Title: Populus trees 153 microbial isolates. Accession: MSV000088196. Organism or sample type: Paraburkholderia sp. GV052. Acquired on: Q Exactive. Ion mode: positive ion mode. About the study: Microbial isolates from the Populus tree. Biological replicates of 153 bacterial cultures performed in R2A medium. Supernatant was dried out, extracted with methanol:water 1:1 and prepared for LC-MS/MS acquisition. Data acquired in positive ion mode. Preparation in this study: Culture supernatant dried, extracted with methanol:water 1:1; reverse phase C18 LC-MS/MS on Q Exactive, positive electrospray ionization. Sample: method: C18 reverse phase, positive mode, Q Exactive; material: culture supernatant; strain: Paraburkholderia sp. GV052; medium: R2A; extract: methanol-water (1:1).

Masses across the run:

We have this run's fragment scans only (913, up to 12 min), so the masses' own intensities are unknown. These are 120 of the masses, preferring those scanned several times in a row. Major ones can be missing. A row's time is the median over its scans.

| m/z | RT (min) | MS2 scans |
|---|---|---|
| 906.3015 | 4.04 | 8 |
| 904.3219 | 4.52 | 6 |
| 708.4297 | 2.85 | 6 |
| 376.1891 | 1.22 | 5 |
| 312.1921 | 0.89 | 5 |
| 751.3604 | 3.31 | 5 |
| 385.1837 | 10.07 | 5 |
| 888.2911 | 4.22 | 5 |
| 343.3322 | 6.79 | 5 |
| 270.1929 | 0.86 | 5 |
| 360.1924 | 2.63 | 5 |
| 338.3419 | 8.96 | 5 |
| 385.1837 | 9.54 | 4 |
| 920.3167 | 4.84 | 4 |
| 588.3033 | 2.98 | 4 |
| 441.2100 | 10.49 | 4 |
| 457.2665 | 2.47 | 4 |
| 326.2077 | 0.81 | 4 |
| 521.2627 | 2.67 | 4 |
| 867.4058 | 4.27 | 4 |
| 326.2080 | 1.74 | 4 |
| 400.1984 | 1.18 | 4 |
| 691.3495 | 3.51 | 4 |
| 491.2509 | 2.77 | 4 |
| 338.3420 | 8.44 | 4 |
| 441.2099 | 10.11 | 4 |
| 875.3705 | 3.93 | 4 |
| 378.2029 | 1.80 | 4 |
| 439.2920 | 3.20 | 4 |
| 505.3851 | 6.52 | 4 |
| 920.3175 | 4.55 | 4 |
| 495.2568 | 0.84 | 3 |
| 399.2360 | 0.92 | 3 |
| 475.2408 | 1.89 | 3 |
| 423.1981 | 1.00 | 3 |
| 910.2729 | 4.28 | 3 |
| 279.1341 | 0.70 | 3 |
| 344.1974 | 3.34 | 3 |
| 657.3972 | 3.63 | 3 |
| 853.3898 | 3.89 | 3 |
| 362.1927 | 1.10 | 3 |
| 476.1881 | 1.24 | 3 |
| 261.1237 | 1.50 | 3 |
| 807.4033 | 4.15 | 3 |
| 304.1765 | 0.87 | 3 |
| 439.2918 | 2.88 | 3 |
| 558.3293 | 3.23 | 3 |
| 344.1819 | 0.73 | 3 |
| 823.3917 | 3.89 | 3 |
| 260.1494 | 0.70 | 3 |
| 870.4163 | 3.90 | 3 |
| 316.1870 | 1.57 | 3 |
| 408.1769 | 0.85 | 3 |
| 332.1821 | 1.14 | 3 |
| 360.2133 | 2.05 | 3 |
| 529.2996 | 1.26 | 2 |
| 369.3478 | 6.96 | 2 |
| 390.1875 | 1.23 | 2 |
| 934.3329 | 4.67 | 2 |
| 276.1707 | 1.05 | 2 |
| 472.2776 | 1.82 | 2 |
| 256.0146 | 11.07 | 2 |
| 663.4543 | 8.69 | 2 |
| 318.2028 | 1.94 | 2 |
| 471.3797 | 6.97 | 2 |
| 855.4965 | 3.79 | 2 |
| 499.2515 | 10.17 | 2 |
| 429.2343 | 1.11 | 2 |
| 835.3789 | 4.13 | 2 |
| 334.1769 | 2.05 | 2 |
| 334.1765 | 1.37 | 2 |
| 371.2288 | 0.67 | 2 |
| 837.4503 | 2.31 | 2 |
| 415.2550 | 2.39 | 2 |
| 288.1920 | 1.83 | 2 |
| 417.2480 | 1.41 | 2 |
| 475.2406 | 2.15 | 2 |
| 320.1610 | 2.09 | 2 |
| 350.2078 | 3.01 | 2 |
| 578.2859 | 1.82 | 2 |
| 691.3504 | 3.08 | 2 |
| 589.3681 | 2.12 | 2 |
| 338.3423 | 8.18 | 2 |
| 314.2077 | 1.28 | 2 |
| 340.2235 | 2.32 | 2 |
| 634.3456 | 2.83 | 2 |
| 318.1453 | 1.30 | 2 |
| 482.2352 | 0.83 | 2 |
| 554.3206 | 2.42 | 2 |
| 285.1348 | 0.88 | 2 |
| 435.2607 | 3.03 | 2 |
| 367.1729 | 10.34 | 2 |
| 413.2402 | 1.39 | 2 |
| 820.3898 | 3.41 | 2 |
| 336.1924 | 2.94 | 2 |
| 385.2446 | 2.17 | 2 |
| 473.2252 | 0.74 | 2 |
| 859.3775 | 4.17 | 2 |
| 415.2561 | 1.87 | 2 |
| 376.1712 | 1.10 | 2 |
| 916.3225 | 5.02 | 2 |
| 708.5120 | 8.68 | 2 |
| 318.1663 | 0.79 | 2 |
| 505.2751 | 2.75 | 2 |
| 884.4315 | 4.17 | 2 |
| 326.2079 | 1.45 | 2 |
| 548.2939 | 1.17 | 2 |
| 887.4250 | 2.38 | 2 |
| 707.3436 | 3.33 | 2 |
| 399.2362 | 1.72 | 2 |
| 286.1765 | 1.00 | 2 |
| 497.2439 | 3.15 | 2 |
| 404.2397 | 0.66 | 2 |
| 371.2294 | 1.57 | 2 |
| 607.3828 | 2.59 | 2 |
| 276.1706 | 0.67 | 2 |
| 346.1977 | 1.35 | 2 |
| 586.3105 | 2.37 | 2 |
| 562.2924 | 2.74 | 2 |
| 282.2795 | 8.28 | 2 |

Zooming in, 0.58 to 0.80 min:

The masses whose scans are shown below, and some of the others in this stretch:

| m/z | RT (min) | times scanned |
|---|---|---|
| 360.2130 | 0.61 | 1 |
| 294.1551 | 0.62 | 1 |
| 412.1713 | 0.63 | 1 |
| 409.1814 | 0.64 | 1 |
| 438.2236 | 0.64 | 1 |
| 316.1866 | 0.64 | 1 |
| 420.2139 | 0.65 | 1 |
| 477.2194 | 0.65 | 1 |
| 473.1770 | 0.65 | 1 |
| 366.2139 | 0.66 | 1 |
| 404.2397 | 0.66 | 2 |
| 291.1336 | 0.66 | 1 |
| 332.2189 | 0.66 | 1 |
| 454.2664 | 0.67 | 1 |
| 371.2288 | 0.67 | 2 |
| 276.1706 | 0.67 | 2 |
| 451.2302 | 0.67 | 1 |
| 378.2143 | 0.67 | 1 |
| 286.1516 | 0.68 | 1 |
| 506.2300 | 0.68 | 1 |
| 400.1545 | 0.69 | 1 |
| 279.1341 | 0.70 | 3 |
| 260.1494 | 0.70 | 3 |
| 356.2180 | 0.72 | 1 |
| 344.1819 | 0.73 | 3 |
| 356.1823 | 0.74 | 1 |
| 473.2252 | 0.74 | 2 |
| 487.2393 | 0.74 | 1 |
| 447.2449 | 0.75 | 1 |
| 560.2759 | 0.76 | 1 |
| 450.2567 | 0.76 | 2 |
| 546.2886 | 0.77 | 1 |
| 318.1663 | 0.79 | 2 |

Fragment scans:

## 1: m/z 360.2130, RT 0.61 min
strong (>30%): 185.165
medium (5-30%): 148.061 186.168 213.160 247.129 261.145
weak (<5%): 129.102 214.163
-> Likely formula C16H29N3O6 ([M+H]+, ion C16H30N3O6+). Confidence 1.00. Class: Polypeptides.
Structure candidates for C16H29N3O6 [M+H]+, most likely first: Leu-Val-Glu, CC(C)CC(N)C(=O)NC(C(=O)NC(CCC(=O)O)C(=O)O)C(C)C 0.07; Ile-Val-Glu, CCC(C)C(N)C(=O)NC(C(=O)NC(CCC(=O)O)C(=O)O)C(C)C 0.05; none of these 0.88
Annotated peaks: 261.145 C11H21N2O5+ (loss of C5H9NO); 247.129 C10H19N2O5+; 213.160 C11H21N2O2+; 185.165 C10H21N2O+; 148.061 C5H10NO4+

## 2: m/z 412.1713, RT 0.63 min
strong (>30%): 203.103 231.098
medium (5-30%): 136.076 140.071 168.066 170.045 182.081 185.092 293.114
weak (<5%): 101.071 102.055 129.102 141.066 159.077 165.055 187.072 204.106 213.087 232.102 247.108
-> [M+H]+ of C18H25N3O8; a weak lead is Thr-Glu-Tyr, CC(O)C(N)C(=O)NC(CCC(=O)O)C(=O)NC(Cc1ccc(O)cc1)C(=O)O or something close to it. Confidence 0.52.
Structure candidates for C18H25N3O8 [M+H]+, most likely first: Thr-Glu-Tyr, CC(O)C(N)C(=O)NC(CCC(=O)O)C(=O)NC(Cc1ccc(O)cc1)C(=O)O 0.25; none of these 0.75
Annotated peaks: 293.114 C14H17N2O5+; 231.098 C9H15N2O5+; 213.087 C9H13N2O4+; 203.103 C8H15N2O4+; 185.092 C8H13N2O3+; 182.081 C9H12NO3+; 170.045 C7H8NO4+; 168.066 C8H10NO3+; 165.055 C9H9O3+; 140.071 C7H10NO2+; 136.076 C8H10NO+

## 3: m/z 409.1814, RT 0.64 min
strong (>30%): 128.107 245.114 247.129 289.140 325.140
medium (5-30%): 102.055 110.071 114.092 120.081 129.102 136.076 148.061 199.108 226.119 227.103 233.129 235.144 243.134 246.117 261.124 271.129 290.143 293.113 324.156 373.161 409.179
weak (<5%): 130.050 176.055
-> Likely formula C16H28N2O10 ([M+H]+, ion C16H29N2O10+). Confidence 0.76.
Annotated peaks: 409.179 precursor; 373.161 C16H25N2O8+ (loss of 2 H2O); 325.140 C15H21N2O6+; 293.113 C14H17N2O5+; 289.140 C12H21N2O6+; 271.129 C12H19N2O5+; 261.124 C14H17N2O3+; 247.129 C10H19N2O5+; 245.114 C10H17N2O5+; 243.134 C11H19N2O4+; 235.144 C13H19N2O2+; 233.129 C13H17N2O2+; 227.103 C10H15N2O4+; 199.108 C9H15N2O3+; 176.055 C6H10NO5+; 148.061 C5H10NO4+; 136.076 C8H10NO+; 130.050 C5H8NO3+; 128.107 C7H14NO+; 114.092 C6H12NO+; 102.055 C4H8NO2+

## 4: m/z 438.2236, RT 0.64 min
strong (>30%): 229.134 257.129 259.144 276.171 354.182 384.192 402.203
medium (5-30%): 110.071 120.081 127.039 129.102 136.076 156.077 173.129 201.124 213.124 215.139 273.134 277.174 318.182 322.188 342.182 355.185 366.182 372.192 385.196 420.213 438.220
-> Likely formula C21H31N3O7 ([M+H]+, ion C21H32N3O7+). Confidence 0.74.
Annotated peaks: 438.220 precursor; 420.213 C21H30N3O6+ (loss of H2O); 402.203 C21H28N3O5+ (loss of 2 H2O); 384.192 C21H26N3O4+ (loss of 3 H2O); 372.192 C20H26N3O4+; 366.182 C21H24N3O3+; 354.182 C20H24N3O3+; 342.182 C19H24N3O3+; 318.182 C17H24N3O3+; 276.171 C15H22N3O2+; 273.134 C13H21O6+; 259.144 C15H19N2O2+; 257.129 C15H17N2O2+; 229.134 C14H17N2O+; 215.139 C10H19N2O3+; 213.124 C10H17N2O3+; 201.124 C9H17N2O3+; 173.129 C8H17N2O2+; 156.077 C6H10N3O2+; 136.076 C8H10NO+; 127.039 C6H7O3+; 110.071 C5H8N3+

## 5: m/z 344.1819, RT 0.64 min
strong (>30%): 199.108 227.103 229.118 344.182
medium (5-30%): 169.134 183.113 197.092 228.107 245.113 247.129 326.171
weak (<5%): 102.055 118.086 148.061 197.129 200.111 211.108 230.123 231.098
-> [M+H]+ of C15H25N3O6; a weak lead is Pro-Glu-Val, CC(C)C(NC(=O)C(CCC(=O)O)NC(=O)C1CCCN1)C(=O)O or something close to it. Confidence 0.63. Class: Carboxylic acids and derivatives.
Annotated peaks: 344.182 precursor; 326.171 C15H24N3O5+ (loss of H2O); 247.129 C10H19N2O5+ (loss of C5H7NO); 245.113 C10H17N2O5+ (loss of C5H9NO); 229.118 C10H17N2O4+; 227.103 C10H15N2O4+; 199.108 C9H15N2O3+; 197.129 C10H17N2O2+; 197.092 C9H13N2O3+; 183.113 C9H15N2O2+; 169.134 C9H17N2O+

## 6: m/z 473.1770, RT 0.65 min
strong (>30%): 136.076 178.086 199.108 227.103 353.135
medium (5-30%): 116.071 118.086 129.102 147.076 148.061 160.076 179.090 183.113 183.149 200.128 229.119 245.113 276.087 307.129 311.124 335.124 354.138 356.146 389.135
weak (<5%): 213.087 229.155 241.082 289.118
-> Likely formula C20H28N2O11 ([M+H]+, ion C20H29N2O11+). Confidence 0.95. Class: Carboxylic acids and derivatives.
Annotated peaks: 389.135 C19H21N2O7+; 356.146 C17H24O8+•; 353.135 C16H21N2O7+; 335.124 C16H19N2O6+; 311.124 C14H19N2O6+; 307.129 C15H19N2O5+; 289.118 C15H17N2O4+; 276.087 C14H14NO5+; 245.113 C10H17N2O5+; 241.082 C10H13N2O5+; 229.155 C11H21N2O3+; 229.119 C10H17N2O4+; 227.103 C10H15N2O4+; 213.087 C9H13N2O4+; 200.128 C10H18NO3+; 199.108 C9H15N2O3+; 183.149 C10H19N2O+; 183.113 C9H15N2O2+; 178.086 C10H12NO2+; 160.076 C10H10NO+; 148.061 C5H10NO4+; 147.076 C5H11N2O3+; 136.076 C8H10NO+; 118.086 C5H12NO2+; 116.071 C5H10NO2+

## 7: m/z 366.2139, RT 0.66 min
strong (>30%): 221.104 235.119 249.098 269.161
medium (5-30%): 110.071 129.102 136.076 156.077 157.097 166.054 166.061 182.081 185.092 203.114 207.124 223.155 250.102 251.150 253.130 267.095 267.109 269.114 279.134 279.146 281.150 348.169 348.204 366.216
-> Likely formula C17H27N5O4 ([M+H]+, ion C17H28N5O4+). Confidence 0.98.
Structure candidates for C17H27N5O4 [M+H]+, most likely first: CC(C)CC(NC(=O)C(Cc1cnc[nH]1)NC(=O)C1CCCN1)C(=O)O 0.11; CCC(C)C(NC(=O)C(Cc1cnc[nH]1)NC(=O)C1CCCN1)C(=O)O 0.06; none of these 0.83
Annotated peaks: 366.216 precursor; 348.204 C17H26N5O3+ (loss of H2O); 281.150 C14H21N2O4+ (loss of C3H7N3); 279.146 C13H19N4O3+ (loss of C4H9NO); 279.134 C14H19N2O4+ (loss of C3H9N3); 269.161 C12H21N4O3+ (loss of C5H7NO); 267.109 C11H15N4O4+ (loss of C6H13N); 253.130 C11H17N4O3+; 251.150 C12H19N4O2+; 249.098 C11H13N4O3+; 235.119 C11H15N4O2+; 223.155 C11H19N4O+; 221.104 C10H13N4O2+; 207.124 C10H15N4O+; 203.114 C7H15N4O3+; 185.092 C8H13N2O3+; 182.081 C9H12NO3+; 166.061 C7H8N3O2+; 157.097 C7H13N2O2+; 156.077 C6H10N3O2+; 136.076 C8H10NO+; 110.071 C5H8N3+

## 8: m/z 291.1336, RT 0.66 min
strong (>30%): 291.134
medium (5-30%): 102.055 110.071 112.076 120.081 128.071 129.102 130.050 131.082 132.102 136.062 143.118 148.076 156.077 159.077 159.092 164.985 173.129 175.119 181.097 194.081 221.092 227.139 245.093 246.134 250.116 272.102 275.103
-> Likely formula C15H18N2O4 ([M+H]+, ion C15H19N2O4+). A better scan would help confirm this. Confidence 0.85.
Structure candidates for C15H18N2O4 [M+H]+, most likely first: 2-(butanoylamino)-3-(5-hydroxy-1H-indol-3-yl)propanoic acid, CCCC(=O)NC(Cc1c[nH]c2ccc(O)cc12)C(=O)O 0.23; none of these 0.77
Annotated peaks: 291.134 precursor; 275.103 C14H15N2O4+ (loss of CH4); 245.093 C13H13N2O3+ (loss of C2H6O); 221.092 C11H13N2O3+ (loss of C4H6O); 194.081 C10H12NO3+ (loss of C5H7NO); 181.097 C9H13N2O2+; 159.092 C10H11N2+; 159.077 C6H11N2O3+; 148.076 C9H10NO+; 143.118 C7H15N2O+; 132.102 C6H14NO2+; 131.082 C5H11N2O2+; 130.050 C5H8NO3+; 128.071 C6H10NO2+; 112.076 C6H10NO+; 102.055 C4H8NO2+

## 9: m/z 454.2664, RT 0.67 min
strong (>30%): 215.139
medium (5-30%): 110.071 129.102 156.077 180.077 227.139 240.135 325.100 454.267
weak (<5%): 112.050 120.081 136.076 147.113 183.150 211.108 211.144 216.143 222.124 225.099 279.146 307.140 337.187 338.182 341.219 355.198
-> Likely formula C21H35N5O6 ([M+H]+, ion C21H36N5O6+). Confidence 0.91. Class: Polypeptides.
Structure candidates for C21H35N5O6 [M+H]+, most likely first: CC(C)C(NC(=O)C1CCCN1C(=O)C(CCCCN)NC(=O)C1CCC(=O)N1)C(=O)O (in silico) 0.22; none of these 0.78
Annotated peaks: 454.267 precursor; 240.135 C11H18N3O3+; 227.139 C11H19N2O3+; 215.139 C10H19N2O3+; 180.077 C8H10N3O2+; 156.077 C6H10N3O2+; 136.076 C8H10NO+; 110.071 C5H8N3+

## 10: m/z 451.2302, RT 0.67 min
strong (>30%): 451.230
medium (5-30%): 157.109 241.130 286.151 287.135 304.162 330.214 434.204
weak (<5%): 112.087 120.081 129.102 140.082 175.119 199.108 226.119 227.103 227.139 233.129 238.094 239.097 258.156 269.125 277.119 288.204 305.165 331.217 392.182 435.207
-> [M+H]+ of C20H30N6O6; a weak lead is Arg-Glu-Phe, NC(N)=NCCCC(N)C(=O)NC(CCC(=O)O)C(=O)NC(Cc1ccccc1)C(=O)O or something close to it. Confidence 0.52.
Structure candidates for C20H30N6O6 [M+H]+, most likely first: Arg-Glu-Phe, NC(N)=NCCCC(N)C(=O)NC(CCC(=O)O)C(=O)NC(Cc1ccccc1)C(=O)O 0.22; none of these 0.78
Annotated peaks: 451.230 precursor; 434.204 C20H28N5O6+ (loss of NH3); 392.182 C19H26N3O6+ (loss of CH5N3); 330.214 C14H28N5O4+; 304.162 C11H22N5O5+; 288.204 C12H26N5O3+; 287.135 C11H19N4O5+; 286.151 C11H20N5O4+; 277.119 C14H17N2O4+; 269.125 C11H17N4O4+; 258.156 C10H20N5O3+; 241.130 C10H17N4O3+; 238.094 C9H12N5O3+; 233.129 C13H17N2O2+; 227.139 C11H19N2O3+; 227.103 C10H15N2O4+; 226.119 C10H16N3O3+; 199.108 C9H15N2O3+; 175.119 C6H15N4O2+; 157.109 C6H13N4O+; 140.082 C6H10N3O+; 112.087 C5H10N3+

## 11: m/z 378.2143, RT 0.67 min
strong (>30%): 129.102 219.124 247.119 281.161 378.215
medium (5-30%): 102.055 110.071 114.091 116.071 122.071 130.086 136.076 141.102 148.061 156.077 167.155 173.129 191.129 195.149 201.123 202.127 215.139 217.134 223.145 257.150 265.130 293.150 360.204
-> Best ion formula, uncertain: C18H28N5O4+. Confidence 0.89.
Annotated peaks: 378.215 precursor; 360.204 C18H26N5O3+ (loss of H2O); 293.150 C15H21N2O4+ (loss of C3H7N3); 281.161 C13H21N4O3+ (loss of C5H7NO); 265.130 C12H17N4O3+; 257.150 C12H21N2O4+; 247.119 C12H15N4O2+; 223.145 C12H19N2O2+; 219.124 C11H15N4O+; 217.134 C13H17N2O+; 215.139 C10H19N2O3+; 201.123 C9H17N2O3+; 195.149 C11H19N2O+; 191.129 C10H15N4+; 173.129 C8H17N2O2+; 167.155 C10H19N2+; 156.077 C6H10N3O2+; 148.061 C5H10NO4+; 141.102 C7H13N2O+; 136.076 C8H10NO+; 130.086 C6H12NO2+; 122.071 C6H8N3+; 116.071 C5H10NO2+; 114.091 C6H12NO+; 110.071 C5H8N3+; 102.055 C4H8NO2+

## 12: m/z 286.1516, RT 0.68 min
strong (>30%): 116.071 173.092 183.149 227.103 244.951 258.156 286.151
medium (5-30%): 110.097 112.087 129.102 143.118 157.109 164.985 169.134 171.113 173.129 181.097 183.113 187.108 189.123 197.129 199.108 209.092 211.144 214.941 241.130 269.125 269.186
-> Composition C11H20N5O4+; not identified further. May be an in-source fragment. Confidence 0.92.
Annotated peaks: 286.151 precursor; 269.125 C11H17N4O4+ (loss of NH3); 258.156 C10H20N5O3+ (loss of CO); 241.130 C10H17N4O3+ (loss of CH3NO); 227.103 C10H15N2O4+ (loss of CH5N3); 209.092 C10H13N2O3+ (loss of CH7N3O); 199.108 C9H15N2O3+ (loss of C2H5N3O); 197.129 C10H17N2O2+ (loss of CH3N3O2); 189.123 C8H17N2O3+ (loss of C3H3N3O); 187.108 C8H15N2O3+ (loss of C3H5N3O); 183.149 C10H19N2O+; 183.113 C9H15N2O2+; 181.097 C9H13N2O2+; 173.129 C8H17N2O2+; 173.092 C7H13N2O3+; 171.113 C8H15N2O2+; 169.134 C9H17N2O+; 157.109 C6H13N4O+; 143.118 C7H15N2O+; 116.071 C5H10NO2+; 112.087 C5H10N3+; 110.097 C7H12N+

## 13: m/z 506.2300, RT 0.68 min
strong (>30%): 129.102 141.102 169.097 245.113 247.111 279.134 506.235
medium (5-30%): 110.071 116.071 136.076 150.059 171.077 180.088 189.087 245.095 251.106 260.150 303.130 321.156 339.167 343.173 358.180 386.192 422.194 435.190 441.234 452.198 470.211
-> Mass differences fit 3 H2O to 452.198. Small ions: 171.077 C7H11N2O3+, 169.097 C8H13N2O2+, 141.102 C7H13N2O+, 136.076 C8H10NO+, 116.071 C5H10NO2+, 110.071 C5H8N3+. Often a marker: 136.076 (tyrosine immonium), 110.071 (histidine immonium); isomers are possible.

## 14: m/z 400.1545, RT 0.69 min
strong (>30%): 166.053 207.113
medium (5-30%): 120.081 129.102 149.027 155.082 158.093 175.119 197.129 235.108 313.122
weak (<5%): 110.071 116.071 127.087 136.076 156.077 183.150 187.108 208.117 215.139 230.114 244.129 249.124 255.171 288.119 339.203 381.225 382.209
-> Likely formula C17H25N3O6S ([M+H]+, ion C17H26N3O6S+). Confidence 0.99. Class: Polypeptides.
Structure candidates for C17H25N3O6S [M+H]+, most likely first: CS(=O)CCC(NC(=O)C(Cc1ccccc1)NC(=O)C(N)CO)C(=O)O (in silico) 0.16; none of these 0.84
Annotated peaks: 313.122 C14H21N2O4S+ (loss of C3H5NO2); 235.108 C12H15N2O3+; 207.113 C11H15N2O2+; 197.129 C10H17N2O2+; 166.053 C5H12NO3S+; 158.093 C6H12N3O2+; 155.082 C7H11N2O2+; 149.027 C5H9O3S+; 116.071 C5H10NO2+; 110.071 C5H8N3+

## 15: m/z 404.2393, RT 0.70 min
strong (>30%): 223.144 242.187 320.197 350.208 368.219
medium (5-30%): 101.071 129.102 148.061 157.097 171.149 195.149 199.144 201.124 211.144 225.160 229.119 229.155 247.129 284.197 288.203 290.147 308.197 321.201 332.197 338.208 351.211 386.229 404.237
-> Likely formula C18H33N3O7 ([M+H]+, ion C18H34N3O7+). Confidence 0.78.
Annotated peaks: 404.237 precursor; 386.229 C18H32N3O6+ (loss of H2O); 368.219 C18H30N3O5+ (loss of 2 H2O); 350.208 C18H28N3O4+ (loss of 3 H2O); 338.208 C17H28N3O4+; 332.197 C18H26N3O3+; 320.197 C17H26N3O3+; 308.197 C16H26N3O3+; 284.197 C14H26N3O3+; 247.129 C10H19N2O5+; 242.187 C12H24N3O2+; 229.155 C11H21N2O3+; 229.119 C10H17N2O4+; 225.160 C12H21N2O2+; 223.144 C12H19N2O2+; 211.144 C11H19N2O2+; 201.124 C9H17N2O3+; 199.144 C10H19N2O2+; 195.149 C11H19N2O+; 171.149 C9H19N2O+; 157.097 C7H13N2O2+; 148.061 C5H10NO4+; 101.071 C4H9N2O+

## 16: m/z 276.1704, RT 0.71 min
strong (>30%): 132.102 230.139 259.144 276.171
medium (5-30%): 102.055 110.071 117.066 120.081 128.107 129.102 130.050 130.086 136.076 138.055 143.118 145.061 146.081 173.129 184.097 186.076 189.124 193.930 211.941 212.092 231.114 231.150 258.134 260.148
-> Composition C15H22N3O2+; not identified further. Confidence 0.97. Class: Carboxylic acids and derivatives. A better scan would help confirm this.
Structure candidates for C15H21N3O2 [M+H]+, most likely first: 3-(4-aminobutyl)-6-benzylpiperazine-2,5-dione, NCCCCC1NC(=O)C(Cc2ccccc2)NC1=O 0.35; none of these 0.65
Annotated peaks: 276.171 precursor; 259.144 C15H19N2O2+ (loss of NH3); 231.114 C13H15N2O2+ (loss of C2H7N); 173.129 C8H17N2O2+; 143.118 C7H15N2O+; 138.055 C7H8NO2+; 136.076 C8H10NO+; 132.102 C6H14NO2+; 130.086 C6H12NO2+; 128.107 C7H14NO+; 117.066 C4H9N2O2+; 110.071 C5H8N3+; 102.055 C4H8NO2+

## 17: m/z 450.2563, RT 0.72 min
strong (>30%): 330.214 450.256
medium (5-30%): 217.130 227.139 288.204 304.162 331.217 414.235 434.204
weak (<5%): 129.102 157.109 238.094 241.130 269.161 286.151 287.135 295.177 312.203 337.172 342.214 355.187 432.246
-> No annotation.

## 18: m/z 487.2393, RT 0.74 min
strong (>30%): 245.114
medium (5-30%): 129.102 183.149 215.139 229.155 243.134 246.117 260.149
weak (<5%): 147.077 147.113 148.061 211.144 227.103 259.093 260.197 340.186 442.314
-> Composition C21H35N4O9+; not identified further. Confidence 0.99.
Annotated peaks: 260.149 C12H22NO5+; 245.114 C10H17N2O5+; 243.134 C11H19N2O4+; 229.155 C11H21N2O3+; 215.139 C10H19N2O3+; 183.149 C10H19N2O+; 147.113 C6H15N2O2+

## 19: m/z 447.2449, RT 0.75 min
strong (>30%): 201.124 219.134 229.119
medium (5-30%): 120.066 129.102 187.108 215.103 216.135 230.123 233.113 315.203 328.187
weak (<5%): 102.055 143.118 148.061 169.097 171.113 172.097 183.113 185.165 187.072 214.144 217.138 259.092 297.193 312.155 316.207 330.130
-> Likely formula C19H34N4O8 ([M+H]+, ion C19H35N4O8+). Confidence 0.99.
Annotated peaks: 330.130 C13H20N3O7+; 328.187 C15H26N3O5+; 315.203 C14H27N4O4+; 297.193 C14H25N4O3+; 233.113 C9H17N2O5+; 229.119 C10H17N2O4+; 219.134 C9H19N2O4+; 216.135 C9H18N3O3+; 215.103 C9H15N2O4+; 201.124 C9H17N2O3+; 187.108 C8H15N2O3+; 185.165 C10H21N2O+; 183.113 C9H15N2O2+; 172.097 C8H14NO3+; 148.061 C5H10NO4+; 143.118 C7H15N2O+; 102.055 C4H8NO2+

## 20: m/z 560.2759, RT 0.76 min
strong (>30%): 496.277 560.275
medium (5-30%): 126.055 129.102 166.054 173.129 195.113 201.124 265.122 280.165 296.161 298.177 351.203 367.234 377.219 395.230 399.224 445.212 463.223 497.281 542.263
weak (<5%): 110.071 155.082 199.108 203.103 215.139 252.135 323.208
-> Likely formula C24H41N5O8S ([M+H]+, ion C24H42N5O8S+). Confidence 0.99. Class: Polypeptides.
Structure candidates for C24H41N5O8S [M+H]+, most likely first: CC(C)C(NC(=O)C(NC(=O)C1CCCN1C(=O)C1CCCN1)C(C)O)C(=O)NC(CCS(C)=O)C(=O)O (in silico) 0.15; none of these 0.85
Annotated peaks: 560.275 precursor; 542.263 C24H40N5O7S+ (loss of H2O); 496.277 C23H38N5O7+ (loss of CH4OS); 463.223 C19H35N4O7S+ (loss of C5H7NO); 445.212 C19H33N4O6S+; 399.224 C18H31N4O6+; 395.230 C19H31N4O5+; 298.177 C14H24N3O4+; 296.161 C14H22N3O4+; 280.165 C14H22N3O3+; 215.139 C10H19N2O3+; 203.103 C8H15N2O4+; 201.124 C9H17N2O3+; 199.108 C9H15N2O3+; 195.113 C10H15N2O2+; 173.129 C8H17N2O2+; 166.054 C5H12NO3S+; 126.055 C6H8NO2+

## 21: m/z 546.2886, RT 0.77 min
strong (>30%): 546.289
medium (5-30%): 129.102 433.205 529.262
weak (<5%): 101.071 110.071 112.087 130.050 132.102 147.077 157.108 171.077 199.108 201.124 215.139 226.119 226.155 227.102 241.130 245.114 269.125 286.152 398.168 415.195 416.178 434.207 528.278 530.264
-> Likely formula C22H39N7O9 ([M+H]+, ion C22H40N7O9+). Confidence 0.95. Class: Polypeptides.
Annotated peaks: 546.289 precursor; 529.262 C22H37N6O9+ (loss of NH3); 528.278 C22H38N7O8+ (loss of H2O); 433.205 C16H29N6O8+; 416.178 C16H26N5O8+; 398.168 C16H24N5O7+; 286.152 C11H20N5O4+; 269.125 C11H17N4O4+; 245.114 C10H17N2O5+; 241.130 C10H17N4O3+; 227.102 C10H15N2O4+; 226.155 C11H20N3O2+; 226.119 C10H16N3O3+; 215.139 C10H19N2O3+; 201.124 C9H17N2O3+; 199.108 C9H15N2O3+; 171.077 C7H11N2O3+; 157.108 C6H13N4O+; 147.077 C5H11N2O3+; 132.102 C6H14NO2+; 130.050 C5H8NO3+; 112.087 C5H10N3+; 110.071 C5H8N3+; 101.071 C4H9N2O+

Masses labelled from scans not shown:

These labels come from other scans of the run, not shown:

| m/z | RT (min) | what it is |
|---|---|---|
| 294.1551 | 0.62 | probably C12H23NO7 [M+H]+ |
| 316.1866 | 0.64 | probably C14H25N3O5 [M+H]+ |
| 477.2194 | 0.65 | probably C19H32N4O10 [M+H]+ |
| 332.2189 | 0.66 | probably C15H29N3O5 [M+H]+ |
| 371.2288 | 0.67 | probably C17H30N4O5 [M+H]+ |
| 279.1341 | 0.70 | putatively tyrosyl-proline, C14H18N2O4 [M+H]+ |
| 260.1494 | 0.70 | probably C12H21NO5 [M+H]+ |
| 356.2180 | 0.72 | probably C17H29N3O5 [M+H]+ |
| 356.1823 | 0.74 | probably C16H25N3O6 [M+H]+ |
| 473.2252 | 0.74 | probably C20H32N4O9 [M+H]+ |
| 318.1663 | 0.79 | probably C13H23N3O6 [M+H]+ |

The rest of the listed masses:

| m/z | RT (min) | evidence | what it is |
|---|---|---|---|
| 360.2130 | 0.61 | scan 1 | probably C16H29N3O6 [M+H]+ |
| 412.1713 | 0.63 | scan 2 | tentatively Thr-Glu-Tyr or an isomer, C18H25N3O8 [M+H]+ |
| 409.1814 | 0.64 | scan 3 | probably C16H28N2O10 [M+H]+ |
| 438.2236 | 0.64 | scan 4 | probably C21H31N3O7 [M+H]+ |
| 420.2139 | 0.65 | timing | probably [M+H-H2O]+ of the molecule that gives 438.2236 (C21H31N3O7) |
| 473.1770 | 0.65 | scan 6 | probably C20H28N2O11 [M+H]+ |
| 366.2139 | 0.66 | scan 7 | probably C17H27N5O4 [M+H]+ |
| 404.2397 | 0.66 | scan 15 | probably C18H33N3O7 [M+H]+ |
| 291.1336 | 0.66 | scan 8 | probably C15H18N2O4 [M+H]+ |
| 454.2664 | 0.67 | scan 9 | probably C21H35N5O6 [M+H]+ |
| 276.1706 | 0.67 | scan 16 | probably C15H22N3O2+ |
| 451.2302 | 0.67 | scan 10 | tentatively Arg-Glu-Phe or an isomer, C20H30N6O6 [M+H]+ |
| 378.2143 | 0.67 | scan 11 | tentatively C18H28N5O4+ |
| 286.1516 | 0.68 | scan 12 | probably C11H20N5O4+ |
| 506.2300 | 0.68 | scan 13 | unlabelled |
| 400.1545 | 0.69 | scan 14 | probably C17H25N3O6S [M+H]+ |
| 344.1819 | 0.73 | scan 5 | tentatively Pro-Glu-Val or an isomer, C15H25N3O6 [M+H]+ |
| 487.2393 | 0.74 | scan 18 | C21H35N4O9+ |
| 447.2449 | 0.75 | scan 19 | probably C19H34N4O8 [M+H]+ |
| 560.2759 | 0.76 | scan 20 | probably C24H41N5O8S [M+H]+ |
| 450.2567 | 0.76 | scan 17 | unlabelled |
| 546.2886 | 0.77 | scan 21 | probably C22H39N7O9 [M+H]+ |

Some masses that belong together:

- At 0.64 min, 2 masses probably come from one molecule, C21H31N3O7: 438.2236 [M+H]+ and 420.2139 [M+H-H2O]+.